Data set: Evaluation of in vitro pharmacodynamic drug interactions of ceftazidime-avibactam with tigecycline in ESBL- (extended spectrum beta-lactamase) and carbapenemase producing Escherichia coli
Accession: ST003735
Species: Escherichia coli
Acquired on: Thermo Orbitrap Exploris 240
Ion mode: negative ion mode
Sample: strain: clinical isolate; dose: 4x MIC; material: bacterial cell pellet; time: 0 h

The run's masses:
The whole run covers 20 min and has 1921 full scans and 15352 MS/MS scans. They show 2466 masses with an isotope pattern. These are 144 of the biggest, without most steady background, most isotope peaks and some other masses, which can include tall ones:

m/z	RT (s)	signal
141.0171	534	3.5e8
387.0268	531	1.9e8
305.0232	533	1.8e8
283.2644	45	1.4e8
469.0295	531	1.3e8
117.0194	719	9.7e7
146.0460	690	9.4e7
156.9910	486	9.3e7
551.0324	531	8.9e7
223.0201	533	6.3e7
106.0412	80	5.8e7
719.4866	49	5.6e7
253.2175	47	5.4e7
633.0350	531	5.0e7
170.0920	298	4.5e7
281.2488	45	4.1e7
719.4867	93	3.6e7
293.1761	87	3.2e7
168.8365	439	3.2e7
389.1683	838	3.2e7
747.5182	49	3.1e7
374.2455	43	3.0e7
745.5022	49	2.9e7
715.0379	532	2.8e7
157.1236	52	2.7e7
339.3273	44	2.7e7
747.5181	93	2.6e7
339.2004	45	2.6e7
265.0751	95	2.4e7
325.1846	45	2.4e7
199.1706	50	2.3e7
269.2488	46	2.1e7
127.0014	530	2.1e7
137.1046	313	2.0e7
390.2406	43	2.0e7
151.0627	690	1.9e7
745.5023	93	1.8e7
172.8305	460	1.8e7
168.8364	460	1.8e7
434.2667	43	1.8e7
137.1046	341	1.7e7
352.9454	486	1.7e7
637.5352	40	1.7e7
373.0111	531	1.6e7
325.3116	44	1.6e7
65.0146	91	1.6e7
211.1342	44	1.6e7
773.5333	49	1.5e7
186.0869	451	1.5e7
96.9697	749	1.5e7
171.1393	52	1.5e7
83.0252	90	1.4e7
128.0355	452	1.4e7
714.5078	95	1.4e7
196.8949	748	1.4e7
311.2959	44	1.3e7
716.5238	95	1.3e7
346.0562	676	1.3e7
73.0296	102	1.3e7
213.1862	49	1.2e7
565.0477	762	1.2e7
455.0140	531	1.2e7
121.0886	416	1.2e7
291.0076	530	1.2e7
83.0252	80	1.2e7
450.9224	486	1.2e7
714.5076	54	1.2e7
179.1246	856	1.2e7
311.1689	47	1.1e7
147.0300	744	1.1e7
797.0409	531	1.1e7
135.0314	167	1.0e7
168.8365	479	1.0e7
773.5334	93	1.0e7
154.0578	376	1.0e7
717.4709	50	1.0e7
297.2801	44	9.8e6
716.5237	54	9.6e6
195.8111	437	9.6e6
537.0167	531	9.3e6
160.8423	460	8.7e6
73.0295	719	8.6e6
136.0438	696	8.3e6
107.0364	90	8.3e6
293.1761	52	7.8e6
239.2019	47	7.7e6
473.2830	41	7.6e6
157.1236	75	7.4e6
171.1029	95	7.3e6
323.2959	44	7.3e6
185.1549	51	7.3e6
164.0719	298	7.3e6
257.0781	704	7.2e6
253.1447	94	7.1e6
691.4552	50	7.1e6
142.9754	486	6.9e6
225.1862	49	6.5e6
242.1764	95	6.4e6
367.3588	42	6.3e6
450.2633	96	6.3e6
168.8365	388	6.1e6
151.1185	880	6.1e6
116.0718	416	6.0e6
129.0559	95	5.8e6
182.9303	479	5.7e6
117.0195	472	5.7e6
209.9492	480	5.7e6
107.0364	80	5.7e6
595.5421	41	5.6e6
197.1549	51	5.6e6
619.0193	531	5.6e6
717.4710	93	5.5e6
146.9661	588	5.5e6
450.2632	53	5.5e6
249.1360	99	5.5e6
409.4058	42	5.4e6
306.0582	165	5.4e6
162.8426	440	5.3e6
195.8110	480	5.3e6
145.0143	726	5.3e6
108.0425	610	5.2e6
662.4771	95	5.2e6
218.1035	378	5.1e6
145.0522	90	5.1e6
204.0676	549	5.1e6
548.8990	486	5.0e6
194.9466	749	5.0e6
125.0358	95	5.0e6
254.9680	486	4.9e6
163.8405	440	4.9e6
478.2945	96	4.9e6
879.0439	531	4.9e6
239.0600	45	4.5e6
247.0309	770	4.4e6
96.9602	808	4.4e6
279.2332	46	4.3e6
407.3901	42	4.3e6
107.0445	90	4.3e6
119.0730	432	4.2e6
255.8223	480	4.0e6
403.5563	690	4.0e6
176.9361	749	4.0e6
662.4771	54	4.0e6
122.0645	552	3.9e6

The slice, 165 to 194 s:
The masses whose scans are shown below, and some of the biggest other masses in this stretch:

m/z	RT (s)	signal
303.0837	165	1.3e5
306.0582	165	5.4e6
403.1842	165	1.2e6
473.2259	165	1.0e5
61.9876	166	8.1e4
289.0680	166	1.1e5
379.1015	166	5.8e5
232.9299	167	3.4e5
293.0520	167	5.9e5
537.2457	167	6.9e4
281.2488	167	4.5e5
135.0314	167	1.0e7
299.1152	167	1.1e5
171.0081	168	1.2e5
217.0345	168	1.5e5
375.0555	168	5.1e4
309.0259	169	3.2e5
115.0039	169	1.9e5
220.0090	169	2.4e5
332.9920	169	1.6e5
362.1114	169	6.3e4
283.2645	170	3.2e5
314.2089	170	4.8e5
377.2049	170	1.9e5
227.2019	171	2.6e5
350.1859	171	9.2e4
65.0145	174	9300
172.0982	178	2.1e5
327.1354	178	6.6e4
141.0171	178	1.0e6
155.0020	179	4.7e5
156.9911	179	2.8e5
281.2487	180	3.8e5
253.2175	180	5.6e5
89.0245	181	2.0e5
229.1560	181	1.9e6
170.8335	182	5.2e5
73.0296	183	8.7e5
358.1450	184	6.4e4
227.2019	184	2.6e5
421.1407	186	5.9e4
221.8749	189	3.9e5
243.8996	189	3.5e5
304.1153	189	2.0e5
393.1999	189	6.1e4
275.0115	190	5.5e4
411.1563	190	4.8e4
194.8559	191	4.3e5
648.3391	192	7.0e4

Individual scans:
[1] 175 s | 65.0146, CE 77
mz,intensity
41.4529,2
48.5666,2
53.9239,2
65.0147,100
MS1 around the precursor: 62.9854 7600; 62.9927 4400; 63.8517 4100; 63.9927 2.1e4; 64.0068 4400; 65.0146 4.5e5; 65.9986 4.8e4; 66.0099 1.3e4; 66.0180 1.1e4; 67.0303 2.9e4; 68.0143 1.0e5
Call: The ion is C3HN2-. A better scan would help confirm this.

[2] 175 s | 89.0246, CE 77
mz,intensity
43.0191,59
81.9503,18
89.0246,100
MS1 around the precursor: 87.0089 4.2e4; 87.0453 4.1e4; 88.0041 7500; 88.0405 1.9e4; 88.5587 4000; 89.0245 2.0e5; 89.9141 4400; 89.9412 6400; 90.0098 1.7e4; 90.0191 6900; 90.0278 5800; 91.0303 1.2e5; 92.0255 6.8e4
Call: The ion is C3H5O3-. A better scan would help confirm this.
Assigned peaks:
  43.0191: C2H3O-
  89.0246: C3H5O3- precursor

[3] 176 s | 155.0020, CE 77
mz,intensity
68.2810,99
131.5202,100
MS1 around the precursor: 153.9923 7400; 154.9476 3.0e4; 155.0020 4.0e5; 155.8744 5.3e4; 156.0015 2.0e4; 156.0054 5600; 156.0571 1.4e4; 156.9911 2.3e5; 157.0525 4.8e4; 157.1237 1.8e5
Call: Ion formula probably C3H7O5S-. This ion alone may not settle the call.

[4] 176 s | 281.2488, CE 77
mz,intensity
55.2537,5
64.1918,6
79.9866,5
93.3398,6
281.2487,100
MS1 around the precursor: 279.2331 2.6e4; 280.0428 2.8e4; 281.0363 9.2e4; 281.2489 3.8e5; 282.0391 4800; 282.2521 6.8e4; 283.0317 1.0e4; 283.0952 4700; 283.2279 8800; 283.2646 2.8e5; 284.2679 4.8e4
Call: The ion is C18H33O2-. A better scan would help confirm this.

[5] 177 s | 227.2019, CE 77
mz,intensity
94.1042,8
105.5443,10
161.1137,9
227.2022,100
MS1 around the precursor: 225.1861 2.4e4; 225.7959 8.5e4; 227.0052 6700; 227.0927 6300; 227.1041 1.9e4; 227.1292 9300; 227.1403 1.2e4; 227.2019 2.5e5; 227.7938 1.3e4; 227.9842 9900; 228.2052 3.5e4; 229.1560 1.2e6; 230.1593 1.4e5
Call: The ion is C14H27O2-. A better scan would help confirm this.

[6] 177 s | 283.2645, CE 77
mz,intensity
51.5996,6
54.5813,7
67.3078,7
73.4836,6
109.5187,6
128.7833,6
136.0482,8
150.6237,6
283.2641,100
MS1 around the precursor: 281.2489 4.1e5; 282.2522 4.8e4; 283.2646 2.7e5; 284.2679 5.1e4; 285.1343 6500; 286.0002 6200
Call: Ion formula probably C18H35O2-. A better scan would help confirm this.

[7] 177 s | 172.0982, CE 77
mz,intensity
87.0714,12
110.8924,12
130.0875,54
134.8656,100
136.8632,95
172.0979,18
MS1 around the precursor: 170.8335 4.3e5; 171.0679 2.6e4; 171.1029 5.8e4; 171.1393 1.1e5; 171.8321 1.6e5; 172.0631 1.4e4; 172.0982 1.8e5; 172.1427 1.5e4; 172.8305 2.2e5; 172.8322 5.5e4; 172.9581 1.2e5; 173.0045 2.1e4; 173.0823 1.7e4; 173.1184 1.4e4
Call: Ion C8H14NO3-, likely [M-H]- of C8H15NO3; structure open. Much of the strong signal is not assigned to this ion. The spectrum may be mixed.

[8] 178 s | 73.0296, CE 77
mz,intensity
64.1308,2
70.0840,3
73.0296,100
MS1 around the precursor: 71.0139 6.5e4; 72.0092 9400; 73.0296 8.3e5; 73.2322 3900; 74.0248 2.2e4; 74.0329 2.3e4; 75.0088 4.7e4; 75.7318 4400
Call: The ion is C3H5O2-. A better scan would help confirm this.

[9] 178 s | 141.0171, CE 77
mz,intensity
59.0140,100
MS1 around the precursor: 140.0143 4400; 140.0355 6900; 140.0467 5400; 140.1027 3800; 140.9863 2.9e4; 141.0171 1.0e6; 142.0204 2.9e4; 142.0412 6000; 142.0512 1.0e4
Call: Ion formula probably C4H6NaO4-. This ion alone may not settle the call.
Assigned peaks:
  59.0140: C2H3O2-

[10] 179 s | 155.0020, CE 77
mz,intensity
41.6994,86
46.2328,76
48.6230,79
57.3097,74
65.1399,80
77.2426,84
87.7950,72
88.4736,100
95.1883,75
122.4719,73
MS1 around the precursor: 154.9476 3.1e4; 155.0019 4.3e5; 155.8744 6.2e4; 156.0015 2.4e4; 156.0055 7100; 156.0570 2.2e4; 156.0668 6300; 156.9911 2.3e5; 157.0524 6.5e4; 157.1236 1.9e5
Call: Ion formula probably C3H7O5S-. This ion alone may not settle the call. Much of the strong signal is not assigned to this ion.

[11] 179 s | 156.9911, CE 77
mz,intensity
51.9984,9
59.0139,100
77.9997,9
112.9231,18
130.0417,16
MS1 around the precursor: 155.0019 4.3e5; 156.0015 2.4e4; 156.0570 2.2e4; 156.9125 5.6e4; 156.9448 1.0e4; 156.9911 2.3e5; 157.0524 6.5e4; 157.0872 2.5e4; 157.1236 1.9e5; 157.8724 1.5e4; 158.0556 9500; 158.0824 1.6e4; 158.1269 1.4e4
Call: Mass differences fit H3PO4 to 59.0139. The spectrum may be mixed.

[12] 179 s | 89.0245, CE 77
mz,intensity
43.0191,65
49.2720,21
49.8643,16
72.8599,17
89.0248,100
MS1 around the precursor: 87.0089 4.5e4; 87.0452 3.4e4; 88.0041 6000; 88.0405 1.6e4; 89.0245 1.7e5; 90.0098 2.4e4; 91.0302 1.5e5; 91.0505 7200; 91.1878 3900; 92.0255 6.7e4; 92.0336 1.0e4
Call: The ion is C3H5O3-. A better scan would help confirm this.
Assigned peaks:
  43.0191: C2H3O-
  89.0248: C3H5O3- precursor

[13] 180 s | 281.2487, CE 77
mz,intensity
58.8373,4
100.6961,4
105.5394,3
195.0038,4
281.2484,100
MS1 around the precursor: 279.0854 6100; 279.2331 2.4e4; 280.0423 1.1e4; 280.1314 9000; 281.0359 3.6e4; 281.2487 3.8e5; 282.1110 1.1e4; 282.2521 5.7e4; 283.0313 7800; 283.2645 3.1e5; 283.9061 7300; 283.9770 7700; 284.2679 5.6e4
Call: The ion is C18H33O2-. A better scan would help confirm this.

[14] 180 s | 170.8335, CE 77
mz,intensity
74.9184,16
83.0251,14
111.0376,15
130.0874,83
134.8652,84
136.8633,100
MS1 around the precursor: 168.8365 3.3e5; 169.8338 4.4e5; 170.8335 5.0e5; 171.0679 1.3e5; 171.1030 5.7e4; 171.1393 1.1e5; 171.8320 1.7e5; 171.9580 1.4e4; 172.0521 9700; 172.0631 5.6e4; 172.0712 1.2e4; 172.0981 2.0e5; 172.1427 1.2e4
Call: No confident match or formula.

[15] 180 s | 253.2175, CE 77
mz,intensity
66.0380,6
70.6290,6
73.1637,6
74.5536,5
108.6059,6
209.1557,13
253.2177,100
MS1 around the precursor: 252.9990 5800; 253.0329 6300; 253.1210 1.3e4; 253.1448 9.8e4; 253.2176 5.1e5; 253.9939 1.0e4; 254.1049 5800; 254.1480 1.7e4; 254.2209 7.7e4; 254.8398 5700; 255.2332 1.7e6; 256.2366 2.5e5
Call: The ion is C16H29O2-. A better scan would help confirm this.

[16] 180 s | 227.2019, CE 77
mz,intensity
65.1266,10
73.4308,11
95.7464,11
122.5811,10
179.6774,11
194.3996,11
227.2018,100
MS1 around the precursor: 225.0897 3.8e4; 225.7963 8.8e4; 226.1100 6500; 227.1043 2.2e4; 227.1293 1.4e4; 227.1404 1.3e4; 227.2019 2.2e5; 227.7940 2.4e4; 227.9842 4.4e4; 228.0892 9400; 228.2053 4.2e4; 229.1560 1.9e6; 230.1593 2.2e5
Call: The ion is C14H27O2-. A better scan would help confirm this.

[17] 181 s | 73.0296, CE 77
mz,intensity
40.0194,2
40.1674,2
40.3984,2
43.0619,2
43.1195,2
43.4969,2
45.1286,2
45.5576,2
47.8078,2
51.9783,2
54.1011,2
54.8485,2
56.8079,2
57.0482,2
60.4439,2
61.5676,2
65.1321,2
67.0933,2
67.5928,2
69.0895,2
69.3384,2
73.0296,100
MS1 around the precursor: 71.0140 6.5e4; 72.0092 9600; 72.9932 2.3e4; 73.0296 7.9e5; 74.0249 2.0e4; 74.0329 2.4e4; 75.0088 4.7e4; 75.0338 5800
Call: The ion is C3H5O2-.

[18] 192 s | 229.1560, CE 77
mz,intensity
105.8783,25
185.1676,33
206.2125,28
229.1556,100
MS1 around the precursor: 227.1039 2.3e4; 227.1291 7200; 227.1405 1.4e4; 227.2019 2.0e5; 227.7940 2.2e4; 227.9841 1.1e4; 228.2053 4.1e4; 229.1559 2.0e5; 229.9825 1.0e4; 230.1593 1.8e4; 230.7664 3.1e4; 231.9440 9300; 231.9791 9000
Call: The ion is C11H21N2O3-. A better scan would help confirm this.

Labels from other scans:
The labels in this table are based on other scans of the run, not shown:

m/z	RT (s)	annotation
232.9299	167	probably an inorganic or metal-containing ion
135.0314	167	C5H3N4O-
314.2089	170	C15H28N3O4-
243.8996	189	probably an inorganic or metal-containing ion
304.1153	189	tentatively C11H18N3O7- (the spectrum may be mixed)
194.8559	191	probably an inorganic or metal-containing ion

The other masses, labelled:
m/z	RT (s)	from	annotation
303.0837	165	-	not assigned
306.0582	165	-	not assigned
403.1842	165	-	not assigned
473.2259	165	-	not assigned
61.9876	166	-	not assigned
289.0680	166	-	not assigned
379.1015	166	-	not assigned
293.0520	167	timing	probably [2M+Na-2H]- of the molecule that gives 135.0314 (C5H4N4O)
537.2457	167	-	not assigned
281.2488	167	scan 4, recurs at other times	probably C18H33O2- (perhaps background, or a peak's tail)
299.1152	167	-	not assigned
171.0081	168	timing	probably [M+Cl]- of the molecule that gives 135.0314 (C5H4N4O)
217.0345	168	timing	probably [M-H+CH3COONa]- of the molecule that gives 135.0314 (C5H4N4O)
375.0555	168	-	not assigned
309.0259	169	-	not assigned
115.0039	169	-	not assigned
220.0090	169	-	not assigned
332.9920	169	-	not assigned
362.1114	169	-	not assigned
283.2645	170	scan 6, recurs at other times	tentatively C18H35O2- (perhaps background, or a peak's tail)
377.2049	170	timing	probably [M+NO3]- of the molecule that gives 314.2089 (C15H29N3O4)
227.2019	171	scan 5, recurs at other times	probably C14H27O2- (perhaps background, or a peak's tail)
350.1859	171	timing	probably [M+Cl]- of the molecule that gives 314.2089 (C15H29N3O4)
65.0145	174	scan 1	probably C3HN2-
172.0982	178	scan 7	probably C8H15NO3 [M-H]- (the spectrum may be mixed)
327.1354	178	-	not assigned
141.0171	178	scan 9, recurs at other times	tentatively C4H6NaO4- (perhaps background, or a peak's tail)
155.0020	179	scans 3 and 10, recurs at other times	tentatively C3H7O5S- (perhaps background, or a peak's tail)
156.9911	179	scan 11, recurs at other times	not assigned (perhaps background, or a peak's tail)
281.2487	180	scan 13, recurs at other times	probably C18H33O2- (perhaps background, or a peak's tail)
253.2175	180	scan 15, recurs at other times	probably C16H29O2- (perhaps background, or a peak's tail)
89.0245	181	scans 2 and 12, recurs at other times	probably C3H5O3- (perhaps background, or a peak's tail)
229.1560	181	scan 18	probably C11H21N2O3-
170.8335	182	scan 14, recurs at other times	not assigned (perhaps background, or a peak's tail)
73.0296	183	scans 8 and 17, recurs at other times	probably C3H5O2- (perhaps background, or a peak's tail)
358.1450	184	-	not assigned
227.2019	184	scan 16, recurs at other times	probably C14H27O2- (perhaps background, or a peak's tail)
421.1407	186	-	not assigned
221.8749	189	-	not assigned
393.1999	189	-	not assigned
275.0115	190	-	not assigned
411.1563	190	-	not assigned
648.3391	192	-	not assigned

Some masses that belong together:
- At 167 s, 4 masses probably come from one molecule, C5H4N4O: 135.0314 [M-H]-, 171.0081 [M+Cl]-, 217.0345 [M-H+CH3COONa]- and 293.0520 [2M+Na-2H]-.
- At 170 s, 3 masses probably come from one molecule, C15H29N3O4: 314.2089 [M-H]-, 350.1859 [M+Cl]- and 377.2049 [M+NO3]-.